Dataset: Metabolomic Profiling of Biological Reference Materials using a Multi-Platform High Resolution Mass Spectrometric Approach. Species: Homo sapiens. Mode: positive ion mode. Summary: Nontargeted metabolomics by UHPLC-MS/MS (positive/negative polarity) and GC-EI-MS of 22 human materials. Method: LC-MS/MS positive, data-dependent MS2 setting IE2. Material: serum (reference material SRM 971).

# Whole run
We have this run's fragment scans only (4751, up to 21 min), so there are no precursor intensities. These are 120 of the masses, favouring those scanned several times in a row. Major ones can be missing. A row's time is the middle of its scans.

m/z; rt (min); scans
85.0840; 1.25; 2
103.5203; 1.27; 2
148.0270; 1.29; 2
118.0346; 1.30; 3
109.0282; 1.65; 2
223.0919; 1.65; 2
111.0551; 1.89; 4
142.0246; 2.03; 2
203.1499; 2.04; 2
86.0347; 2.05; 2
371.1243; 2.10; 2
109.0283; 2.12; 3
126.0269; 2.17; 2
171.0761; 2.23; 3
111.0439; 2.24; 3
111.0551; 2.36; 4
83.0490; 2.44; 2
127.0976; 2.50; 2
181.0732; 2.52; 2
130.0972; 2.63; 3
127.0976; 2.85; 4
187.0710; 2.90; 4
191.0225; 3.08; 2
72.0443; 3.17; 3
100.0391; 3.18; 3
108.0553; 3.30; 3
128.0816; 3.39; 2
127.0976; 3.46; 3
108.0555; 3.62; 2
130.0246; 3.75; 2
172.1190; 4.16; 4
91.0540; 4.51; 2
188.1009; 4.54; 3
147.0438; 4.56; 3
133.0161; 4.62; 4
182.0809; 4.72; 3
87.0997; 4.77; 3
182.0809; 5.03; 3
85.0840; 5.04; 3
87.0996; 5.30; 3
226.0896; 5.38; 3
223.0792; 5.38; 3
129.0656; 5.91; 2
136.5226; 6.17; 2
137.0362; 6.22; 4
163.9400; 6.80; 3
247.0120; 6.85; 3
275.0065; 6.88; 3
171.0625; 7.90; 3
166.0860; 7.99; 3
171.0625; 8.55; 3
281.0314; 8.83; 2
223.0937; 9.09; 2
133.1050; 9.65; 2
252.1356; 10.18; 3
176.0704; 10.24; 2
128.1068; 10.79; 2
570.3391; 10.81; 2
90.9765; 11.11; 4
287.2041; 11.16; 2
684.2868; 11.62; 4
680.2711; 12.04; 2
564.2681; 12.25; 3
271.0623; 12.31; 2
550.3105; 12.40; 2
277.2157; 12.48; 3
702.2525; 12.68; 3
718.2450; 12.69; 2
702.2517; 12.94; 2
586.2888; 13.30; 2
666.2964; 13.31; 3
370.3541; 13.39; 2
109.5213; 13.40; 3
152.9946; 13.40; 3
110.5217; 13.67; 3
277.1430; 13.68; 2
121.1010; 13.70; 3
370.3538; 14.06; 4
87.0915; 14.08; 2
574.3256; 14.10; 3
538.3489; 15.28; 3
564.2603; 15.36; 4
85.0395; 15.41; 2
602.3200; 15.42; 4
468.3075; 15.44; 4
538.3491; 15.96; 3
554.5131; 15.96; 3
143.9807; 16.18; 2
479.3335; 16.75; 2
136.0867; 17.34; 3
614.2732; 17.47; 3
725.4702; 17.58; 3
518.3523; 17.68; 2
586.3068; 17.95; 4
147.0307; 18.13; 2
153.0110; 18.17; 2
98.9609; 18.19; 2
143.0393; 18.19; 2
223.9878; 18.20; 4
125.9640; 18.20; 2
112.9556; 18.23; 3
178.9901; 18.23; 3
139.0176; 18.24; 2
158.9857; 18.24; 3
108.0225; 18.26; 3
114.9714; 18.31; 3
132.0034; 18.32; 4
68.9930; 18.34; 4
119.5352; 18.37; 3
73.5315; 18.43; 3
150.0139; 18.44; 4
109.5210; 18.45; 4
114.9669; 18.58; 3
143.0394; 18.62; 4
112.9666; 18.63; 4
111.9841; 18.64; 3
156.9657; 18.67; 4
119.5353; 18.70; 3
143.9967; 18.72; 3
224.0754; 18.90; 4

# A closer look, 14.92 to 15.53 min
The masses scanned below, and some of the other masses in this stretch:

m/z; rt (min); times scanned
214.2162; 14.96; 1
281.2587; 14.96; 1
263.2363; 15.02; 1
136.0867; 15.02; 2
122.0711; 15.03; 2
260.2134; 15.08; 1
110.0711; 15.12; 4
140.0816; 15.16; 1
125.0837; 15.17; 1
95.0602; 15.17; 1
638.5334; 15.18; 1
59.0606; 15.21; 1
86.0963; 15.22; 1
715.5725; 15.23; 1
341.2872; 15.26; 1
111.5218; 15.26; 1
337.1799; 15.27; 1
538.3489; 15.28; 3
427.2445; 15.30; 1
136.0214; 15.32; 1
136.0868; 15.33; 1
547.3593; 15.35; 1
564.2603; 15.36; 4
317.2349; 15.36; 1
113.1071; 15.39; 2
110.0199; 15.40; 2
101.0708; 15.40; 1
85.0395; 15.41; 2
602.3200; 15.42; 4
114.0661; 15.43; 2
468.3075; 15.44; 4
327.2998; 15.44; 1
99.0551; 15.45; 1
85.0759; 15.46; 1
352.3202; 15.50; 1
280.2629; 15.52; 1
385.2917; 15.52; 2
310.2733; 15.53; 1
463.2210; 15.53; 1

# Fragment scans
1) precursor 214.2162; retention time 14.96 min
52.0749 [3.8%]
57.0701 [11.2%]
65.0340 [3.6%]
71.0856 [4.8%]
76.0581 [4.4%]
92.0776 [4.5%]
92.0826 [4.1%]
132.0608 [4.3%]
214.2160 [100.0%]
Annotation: Ion formula probably C13H28NO+.

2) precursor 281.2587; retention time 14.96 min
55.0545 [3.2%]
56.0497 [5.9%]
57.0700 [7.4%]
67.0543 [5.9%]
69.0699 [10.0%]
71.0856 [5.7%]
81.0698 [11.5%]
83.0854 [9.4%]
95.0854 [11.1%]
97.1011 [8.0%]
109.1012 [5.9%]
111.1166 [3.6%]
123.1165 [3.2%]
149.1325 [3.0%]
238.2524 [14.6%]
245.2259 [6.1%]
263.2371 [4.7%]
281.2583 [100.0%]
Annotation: Tentative formulas, best first: C17H33N2O+ 0.28. Precursor loses HNCO to 238.2524. Fragments with one fitting formula: 149.1325 C11H17+, 123.1165 C9H15+, 111.1166 C8H15+, 109.1012 C8H13+, 97.1011 C7H13+, 95.0854 C7H11+, 83.0854 C6H11+, 81.0698 C6H9+, 71.0856 C5H11+, 69.0699 C5H9+, 67.0543 C5H7+, 57.0700 C4H9+, 56.0497 C3H6N+, 55.0545 C4H7+.

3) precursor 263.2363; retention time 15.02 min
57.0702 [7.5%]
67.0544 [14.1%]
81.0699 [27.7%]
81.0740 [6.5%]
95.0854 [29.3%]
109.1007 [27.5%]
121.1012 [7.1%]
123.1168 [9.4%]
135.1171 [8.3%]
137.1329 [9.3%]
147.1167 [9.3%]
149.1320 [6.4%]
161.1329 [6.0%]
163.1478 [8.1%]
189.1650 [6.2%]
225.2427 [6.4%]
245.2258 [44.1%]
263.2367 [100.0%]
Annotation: Ion formula C18H31O+; adduct and structure open. (p = 1.00). Likely class: Fatty Acyls.
Annotated peaks:
- m/z 263.2367 C18H31O+ (precursor)
- m/z 245.2258 C18H29+ (H2O lost)
- m/z 163.1478 C12H19+
- m/z 161.1329 C12H17+
- m/z 149.1320 C11H17+
- m/z 147.1167 C11H15+
- m/z 137.1329 C10H17+
- m/z 135.1171 C10H15+
- m/z 123.1168 C9H15+
- m/z 121.1012 C9H13+
- m/z 109.1007 C8H13+
- m/z 95.0854 C7H11+
- m/z 81.0699 C6H9+
- m/z 67.0544 C5H7+
- m/z 57.0702 C4H9+

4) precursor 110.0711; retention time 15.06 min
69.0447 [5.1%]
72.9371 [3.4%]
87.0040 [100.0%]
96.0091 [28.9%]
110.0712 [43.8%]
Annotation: Ion formula probably C5H8N3+. A better scan would help confirm this. Much of the strong signal is not assigned to this ion.

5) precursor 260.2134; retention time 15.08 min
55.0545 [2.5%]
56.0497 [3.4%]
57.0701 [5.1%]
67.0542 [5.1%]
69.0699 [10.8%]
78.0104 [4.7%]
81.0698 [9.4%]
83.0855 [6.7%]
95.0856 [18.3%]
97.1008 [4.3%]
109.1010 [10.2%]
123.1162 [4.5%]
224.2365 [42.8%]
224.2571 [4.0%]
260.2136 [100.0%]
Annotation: Ion formula C15H31ClN+; adduct and structure open. (p = 0.96).
Annotated peaks:
- m/z 260.2136 C15H31ClN+ (precursor)
- m/z 224.2365 C15H30N+ (HCl lost)
- m/z 123.1162 C9H15+
- m/z 109.1010 C8H13+
- m/z 97.1008 C7H13+
- m/z 95.0856 C7H11+
- m/z 83.0855 C6H11+
- m/z 81.0698 C6H9+
- m/z 78.0104 C2H5ClN+
- m/z 69.0699 C5H9+
- m/z 67.0542 C5H7+
- m/z 57.0701 C4H9+
- m/z 56.0497 C3H6N+
- m/z 55.0545 C4H7+

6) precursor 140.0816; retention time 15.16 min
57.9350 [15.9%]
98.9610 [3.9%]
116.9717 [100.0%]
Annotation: C6H10N3O+; most likely C6H9N3O as [M+H]+. No structure assigned. Much of the strong signal is not assigned to this ion.

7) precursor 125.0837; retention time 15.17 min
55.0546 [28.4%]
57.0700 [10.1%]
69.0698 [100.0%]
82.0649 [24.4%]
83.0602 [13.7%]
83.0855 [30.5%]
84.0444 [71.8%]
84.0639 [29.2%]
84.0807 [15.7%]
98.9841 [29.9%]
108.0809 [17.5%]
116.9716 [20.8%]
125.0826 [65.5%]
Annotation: Fragments with one fitting formula: 108.0809 C7H10N+, 84.0807 C5H10N+, 84.0444 C4H6NO+, 83.0855 C6H11+, 83.0602 C4H7N2+, 82.0649 C5H8N+, 69.0698 C5H9+, 57.0700 C4H9+, 55.0546 C4H7+.

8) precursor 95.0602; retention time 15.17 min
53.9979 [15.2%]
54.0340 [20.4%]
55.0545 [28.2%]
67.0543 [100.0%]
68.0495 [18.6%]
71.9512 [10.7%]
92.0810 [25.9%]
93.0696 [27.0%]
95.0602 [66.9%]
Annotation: C5H7N2+; most likely C5H6N2 as [M+H]+. No structure assigned.

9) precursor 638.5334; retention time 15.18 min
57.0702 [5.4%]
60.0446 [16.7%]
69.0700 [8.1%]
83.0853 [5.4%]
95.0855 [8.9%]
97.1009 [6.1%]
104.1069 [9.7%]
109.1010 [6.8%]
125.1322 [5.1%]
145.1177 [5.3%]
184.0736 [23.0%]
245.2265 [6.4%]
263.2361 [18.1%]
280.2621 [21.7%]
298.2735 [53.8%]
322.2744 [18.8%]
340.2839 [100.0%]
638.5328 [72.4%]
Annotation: Ion formula probably C38H72NO6+. (p = 0.84).
Annotated peaks:
- m/z 638.5328 C38H72NO6+ (precursor)
- m/z 340.2839 C20H38NO3+
- m/z 322.2744 C20H36NO2+
- m/z 298.2735 C18H36NO2+
- m/z 280.2621 C18H34NO+
- m/z 263.2361 C18H31O+
- m/z 245.2265 C18H29+
- m/z 125.1322 C9H17+
- m/z 109.1010 C8H13+
- m/z 104.1069 C5H14NO+
- m/z 97.1009 C7H13+
- m/z 95.0855 C7H11+
- m/z 83.0853 C6H11+
- m/z 69.0700 C5H9+
- m/z 60.0446 C2H6NO+
- m/z 57.0702 C4H9+

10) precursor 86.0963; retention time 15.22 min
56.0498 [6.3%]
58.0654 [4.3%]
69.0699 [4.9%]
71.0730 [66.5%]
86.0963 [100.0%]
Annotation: Ion formula probably C5H12N+. Possibly formed in the source. (p = 0.84).
Annotated peaks:
- m/z 86.0963 C5H12N+ (precursor)
- m/z 69.0699 C5H9+ (NH3 lost)
- m/z 58.0654 C3H8N+ (C2H4 lost)
- m/z 56.0498 C3H6N+ (C2H6 lost)

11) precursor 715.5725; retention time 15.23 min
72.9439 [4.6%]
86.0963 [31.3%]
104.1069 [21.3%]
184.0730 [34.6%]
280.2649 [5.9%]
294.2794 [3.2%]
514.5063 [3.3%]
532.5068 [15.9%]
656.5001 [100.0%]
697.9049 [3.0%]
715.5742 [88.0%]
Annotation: Probably SM 35:2;O2, C40H79N2O6P, as [M+H]+. (p = 0.85).
Annotated peaks:
- m/z 715.5742 C40H80N2O6P+ (precursor)
- m/z 656.5001 C37H71NO6P+ (C3H9N lost)
- m/z 532.5068 C35H66NO2+
- m/z 184.0730 C5H15NO4P+
- m/z 104.1069 C5H14NO+
- m/z 86.0963 C5H12N+

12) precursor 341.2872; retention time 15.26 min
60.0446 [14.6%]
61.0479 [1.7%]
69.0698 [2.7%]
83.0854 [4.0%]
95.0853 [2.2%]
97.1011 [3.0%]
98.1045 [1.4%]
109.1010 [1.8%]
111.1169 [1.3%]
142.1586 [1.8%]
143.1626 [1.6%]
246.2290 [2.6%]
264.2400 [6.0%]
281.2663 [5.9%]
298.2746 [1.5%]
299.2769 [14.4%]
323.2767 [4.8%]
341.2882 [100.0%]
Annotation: Ion formula probably C20H38NO3+. The selected precursor is its M+1 isotope peak.

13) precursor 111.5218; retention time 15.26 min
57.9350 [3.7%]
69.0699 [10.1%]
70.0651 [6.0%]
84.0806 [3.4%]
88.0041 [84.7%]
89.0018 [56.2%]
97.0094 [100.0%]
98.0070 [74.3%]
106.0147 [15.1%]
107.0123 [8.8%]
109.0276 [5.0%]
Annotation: No confident match or formula.

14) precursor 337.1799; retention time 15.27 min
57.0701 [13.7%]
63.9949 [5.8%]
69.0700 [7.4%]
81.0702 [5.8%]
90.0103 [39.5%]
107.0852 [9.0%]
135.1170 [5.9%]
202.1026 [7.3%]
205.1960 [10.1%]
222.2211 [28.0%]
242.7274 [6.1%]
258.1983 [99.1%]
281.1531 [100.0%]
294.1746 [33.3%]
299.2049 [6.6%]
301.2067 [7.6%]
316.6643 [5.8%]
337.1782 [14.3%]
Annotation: Precursor loses HNCO to 294.1746. Fragments with one fitting formula: 135.1170 C10H15+, 107.0852 C8H11+, 81.0702 C6H9+, 69.0700 C5H9+, 57.0701 C4H9+.

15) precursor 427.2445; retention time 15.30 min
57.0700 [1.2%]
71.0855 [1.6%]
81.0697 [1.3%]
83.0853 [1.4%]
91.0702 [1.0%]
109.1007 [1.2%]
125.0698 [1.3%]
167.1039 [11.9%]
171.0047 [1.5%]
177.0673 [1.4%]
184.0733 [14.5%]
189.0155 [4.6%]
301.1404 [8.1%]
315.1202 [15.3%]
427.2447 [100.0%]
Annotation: Tentative formulas, best first: C24H36NaO5+ 0.22. Fragments with one fitting formula: 109.1007 C8H13+, 83.0853 C6H11+, 81.0697 C6H9+, 71.0855 C5H11+, 57.0700 C4H9+.

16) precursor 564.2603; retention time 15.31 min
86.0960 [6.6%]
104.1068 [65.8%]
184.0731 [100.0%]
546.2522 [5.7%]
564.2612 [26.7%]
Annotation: Fragments with one fitting formula: 104.1068 C5H14NO+, 86.0960 C5H12N+.

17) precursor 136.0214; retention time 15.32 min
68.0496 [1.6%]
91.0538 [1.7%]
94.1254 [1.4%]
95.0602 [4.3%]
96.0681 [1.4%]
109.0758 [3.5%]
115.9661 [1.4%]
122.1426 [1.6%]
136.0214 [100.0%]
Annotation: Ion formula probably C7H6NS+.

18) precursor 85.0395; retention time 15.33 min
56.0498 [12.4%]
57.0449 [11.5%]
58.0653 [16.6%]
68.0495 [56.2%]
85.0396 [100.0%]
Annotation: C3H5N2O+; most likely C3H4N2O as [M+H]+. No structure assigned.

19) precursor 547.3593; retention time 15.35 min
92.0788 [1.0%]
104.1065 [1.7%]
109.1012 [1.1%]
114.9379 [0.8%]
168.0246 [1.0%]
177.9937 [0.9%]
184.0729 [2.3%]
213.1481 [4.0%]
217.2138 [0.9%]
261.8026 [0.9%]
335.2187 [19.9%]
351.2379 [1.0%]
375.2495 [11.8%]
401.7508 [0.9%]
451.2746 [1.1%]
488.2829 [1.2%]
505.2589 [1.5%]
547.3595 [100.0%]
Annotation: C30H52NaO7+; most likely C30H52O7 as [M+Na]+. No structure assigned. Another ion of the same compound would help confirm this. (p = 0.79).
Annotated peaks:
- m/z 547.3595 C30H52NaO7+ (precursor)
- m/z 375.2495 C21H36NaO4+
- m/z 351.2379 C17H35O7+
- m/z 335.2187 C18H32NaO4+
- m/z 213.1481 C12H21O3+
- m/z 109.1012 C8H13+

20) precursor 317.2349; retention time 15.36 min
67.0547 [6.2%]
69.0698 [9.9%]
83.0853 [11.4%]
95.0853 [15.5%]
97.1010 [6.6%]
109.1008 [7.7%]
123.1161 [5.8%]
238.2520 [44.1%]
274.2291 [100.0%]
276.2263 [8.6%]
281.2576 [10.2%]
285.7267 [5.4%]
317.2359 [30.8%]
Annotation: Precursor loses HCl to 281.2576, HNCO to 274.2291. Fragments with one fitting formula: 123.1161 C9H15+, 109.1008 C8H13+, 97.1010 C7H13+, 95.0853 C7H11+, 83.0853 C6H11+, 69.0698 C5H9+, 67.0547 C5H7+.

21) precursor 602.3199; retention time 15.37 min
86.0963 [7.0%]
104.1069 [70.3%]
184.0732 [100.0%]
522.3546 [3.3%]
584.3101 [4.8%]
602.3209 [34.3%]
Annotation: Fragments with one fitting formula: 104.1069 C5H14NO+, 86.0963 C5H12N+.

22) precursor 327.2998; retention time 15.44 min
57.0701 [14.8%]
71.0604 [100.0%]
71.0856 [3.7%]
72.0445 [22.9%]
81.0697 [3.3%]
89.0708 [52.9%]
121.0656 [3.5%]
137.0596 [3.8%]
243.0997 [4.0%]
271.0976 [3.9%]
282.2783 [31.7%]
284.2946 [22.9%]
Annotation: C19H39N2O2+; most likely C19H38N2O2 as [M+H]+. No structure assigned. (p = 0.92).
Annotated peaks:
- m/z 284.2946 C18H38NO+ (HNCO lost)
- m/z 282.2783 C18H36NO+ (CH3NO lost)
- m/z 89.0708 C3H9N2O+
- m/z 72.0445 C3H6NO+
- m/z 71.0604 C3H7N2+
- m/z 57.0701 C4H9+
Ranked candidates for C19H38N2O2 [M+H]+:
- CCCCCCCCCCCCCCCC(=O)NCCNC=O (in silico) 0.07
- N-(3-amino-3-oxopropyl)hexadecanamide, CCCCCCCCCCCCCCCC(=O)NCCC(N)=O 0.04
- none of these 0.89

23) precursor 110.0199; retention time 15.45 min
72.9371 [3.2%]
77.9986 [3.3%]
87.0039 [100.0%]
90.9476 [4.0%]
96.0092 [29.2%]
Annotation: Reads as inorganic or metal-containing ion. (p = 0.92)

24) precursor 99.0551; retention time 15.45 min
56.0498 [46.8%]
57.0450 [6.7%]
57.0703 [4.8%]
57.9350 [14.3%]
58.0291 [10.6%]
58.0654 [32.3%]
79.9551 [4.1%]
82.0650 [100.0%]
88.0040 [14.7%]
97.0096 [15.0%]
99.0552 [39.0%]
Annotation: C4H7N2O+; most likely C4H6N2O as [M+H]+. No structure assigned.

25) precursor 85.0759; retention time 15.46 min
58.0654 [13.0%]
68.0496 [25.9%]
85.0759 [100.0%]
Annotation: C4H9N2+; most likely C4H8N2 as [M+H]+. No structure assigned. (p = 0.70).
Annotated peaks:
- m/z 85.0759 C4H9N2+ (precursor)
- m/z 68.0496 C4H6N+ (NH3 lost)
- m/z 58.0654 C3H8N+ (HCN lost)
Ranked candidates for C4H8N2 [M+H]+:
- 4-aminobutanenitrile, N#CCCCN 0.23
- 3,4-dihydro-2H-pyrrol-5-amine, NC1=NCCC1 0.04
- none of these 0.73

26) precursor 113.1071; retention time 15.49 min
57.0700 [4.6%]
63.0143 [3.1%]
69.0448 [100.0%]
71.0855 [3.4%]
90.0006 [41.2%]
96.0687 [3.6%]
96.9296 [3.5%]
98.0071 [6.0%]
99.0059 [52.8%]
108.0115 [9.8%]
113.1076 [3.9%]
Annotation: C6H13N2+; most likely C6H12N2 as [M+H]+. No structure assigned. (p = 0.87).
Annotated peaks:
- m/z 113.1076 C6H13N2+ (precursor)
- m/z 69.0448 C3H5N2+ (C3H8 lost)
- m/z 57.0700 C4H9+ (C2H4N2 lost)

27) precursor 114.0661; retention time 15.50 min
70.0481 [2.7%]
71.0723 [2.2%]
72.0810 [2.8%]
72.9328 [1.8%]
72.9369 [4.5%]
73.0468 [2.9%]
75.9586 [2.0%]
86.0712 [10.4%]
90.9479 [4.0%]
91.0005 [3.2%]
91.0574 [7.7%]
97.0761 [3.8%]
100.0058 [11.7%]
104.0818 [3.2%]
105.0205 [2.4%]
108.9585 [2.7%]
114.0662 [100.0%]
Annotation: C4H8N3O+; most likely C4H7N3O as [M+H]+. No structure assigned.

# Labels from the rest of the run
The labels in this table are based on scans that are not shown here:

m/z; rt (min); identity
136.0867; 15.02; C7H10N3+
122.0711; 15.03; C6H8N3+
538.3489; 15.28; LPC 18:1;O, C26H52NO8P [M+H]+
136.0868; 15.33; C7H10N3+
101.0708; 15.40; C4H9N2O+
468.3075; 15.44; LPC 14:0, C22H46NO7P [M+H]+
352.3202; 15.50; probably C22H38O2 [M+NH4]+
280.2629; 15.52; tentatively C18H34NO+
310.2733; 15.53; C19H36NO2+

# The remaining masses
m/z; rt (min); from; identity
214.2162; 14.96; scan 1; tentatively C13H28NO+
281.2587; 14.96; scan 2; unlabelled
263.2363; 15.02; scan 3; C18H31O+
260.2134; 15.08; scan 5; C15H31ClN+
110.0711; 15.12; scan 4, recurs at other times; tentatively C5H8N3+ (the spectrum may be mixed) (perhaps background, or a peak's tail)
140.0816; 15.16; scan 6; probably C6H9N3O [M+H]+ (the spectrum may be mixed)
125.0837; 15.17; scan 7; unlabelled
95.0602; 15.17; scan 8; probably C5H6N2 [M+H]+
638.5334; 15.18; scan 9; tentatively C38H72NO6+
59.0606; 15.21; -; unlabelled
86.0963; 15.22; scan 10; tentatively C5H12N+
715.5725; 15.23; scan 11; likely SM 35:2;O2, C40H79N2O6P [M+H]+
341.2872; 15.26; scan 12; perhaps an isotope peak of C20H38NO3+
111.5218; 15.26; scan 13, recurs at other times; unlabelled (perhaps background, or a peak's tail)
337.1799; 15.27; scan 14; unlabelled
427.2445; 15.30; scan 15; unlabelled
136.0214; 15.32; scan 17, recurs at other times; tentatively C7H6NS+ (perhaps background, or a peak's tail)
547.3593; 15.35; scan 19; probably C30H52O7 [M+Na]+
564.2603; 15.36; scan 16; unlabelled
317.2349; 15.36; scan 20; unlabelled
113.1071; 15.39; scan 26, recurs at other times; probably C6H12N2 [M+H]+ (perhaps background, or a peak's tail)
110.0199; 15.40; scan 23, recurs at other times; probably an inorganic or metal-containing ion (perhaps background, or a peak's tail)
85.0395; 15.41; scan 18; probably C3H4N2O [M+H]+
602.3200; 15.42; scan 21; unlabelled
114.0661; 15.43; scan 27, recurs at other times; probably C4H7N3O [M+H]+ (perhaps background, or a peak's tail)
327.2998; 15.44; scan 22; probably C19H38N2O2 [M+H]+
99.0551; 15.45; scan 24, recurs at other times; probably C4H6N2O [M+H]+ (perhaps background, or a peak's tail)
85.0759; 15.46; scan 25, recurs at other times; probably C4H8N2 [M+H]+ (perhaps background, or a peak's tail)
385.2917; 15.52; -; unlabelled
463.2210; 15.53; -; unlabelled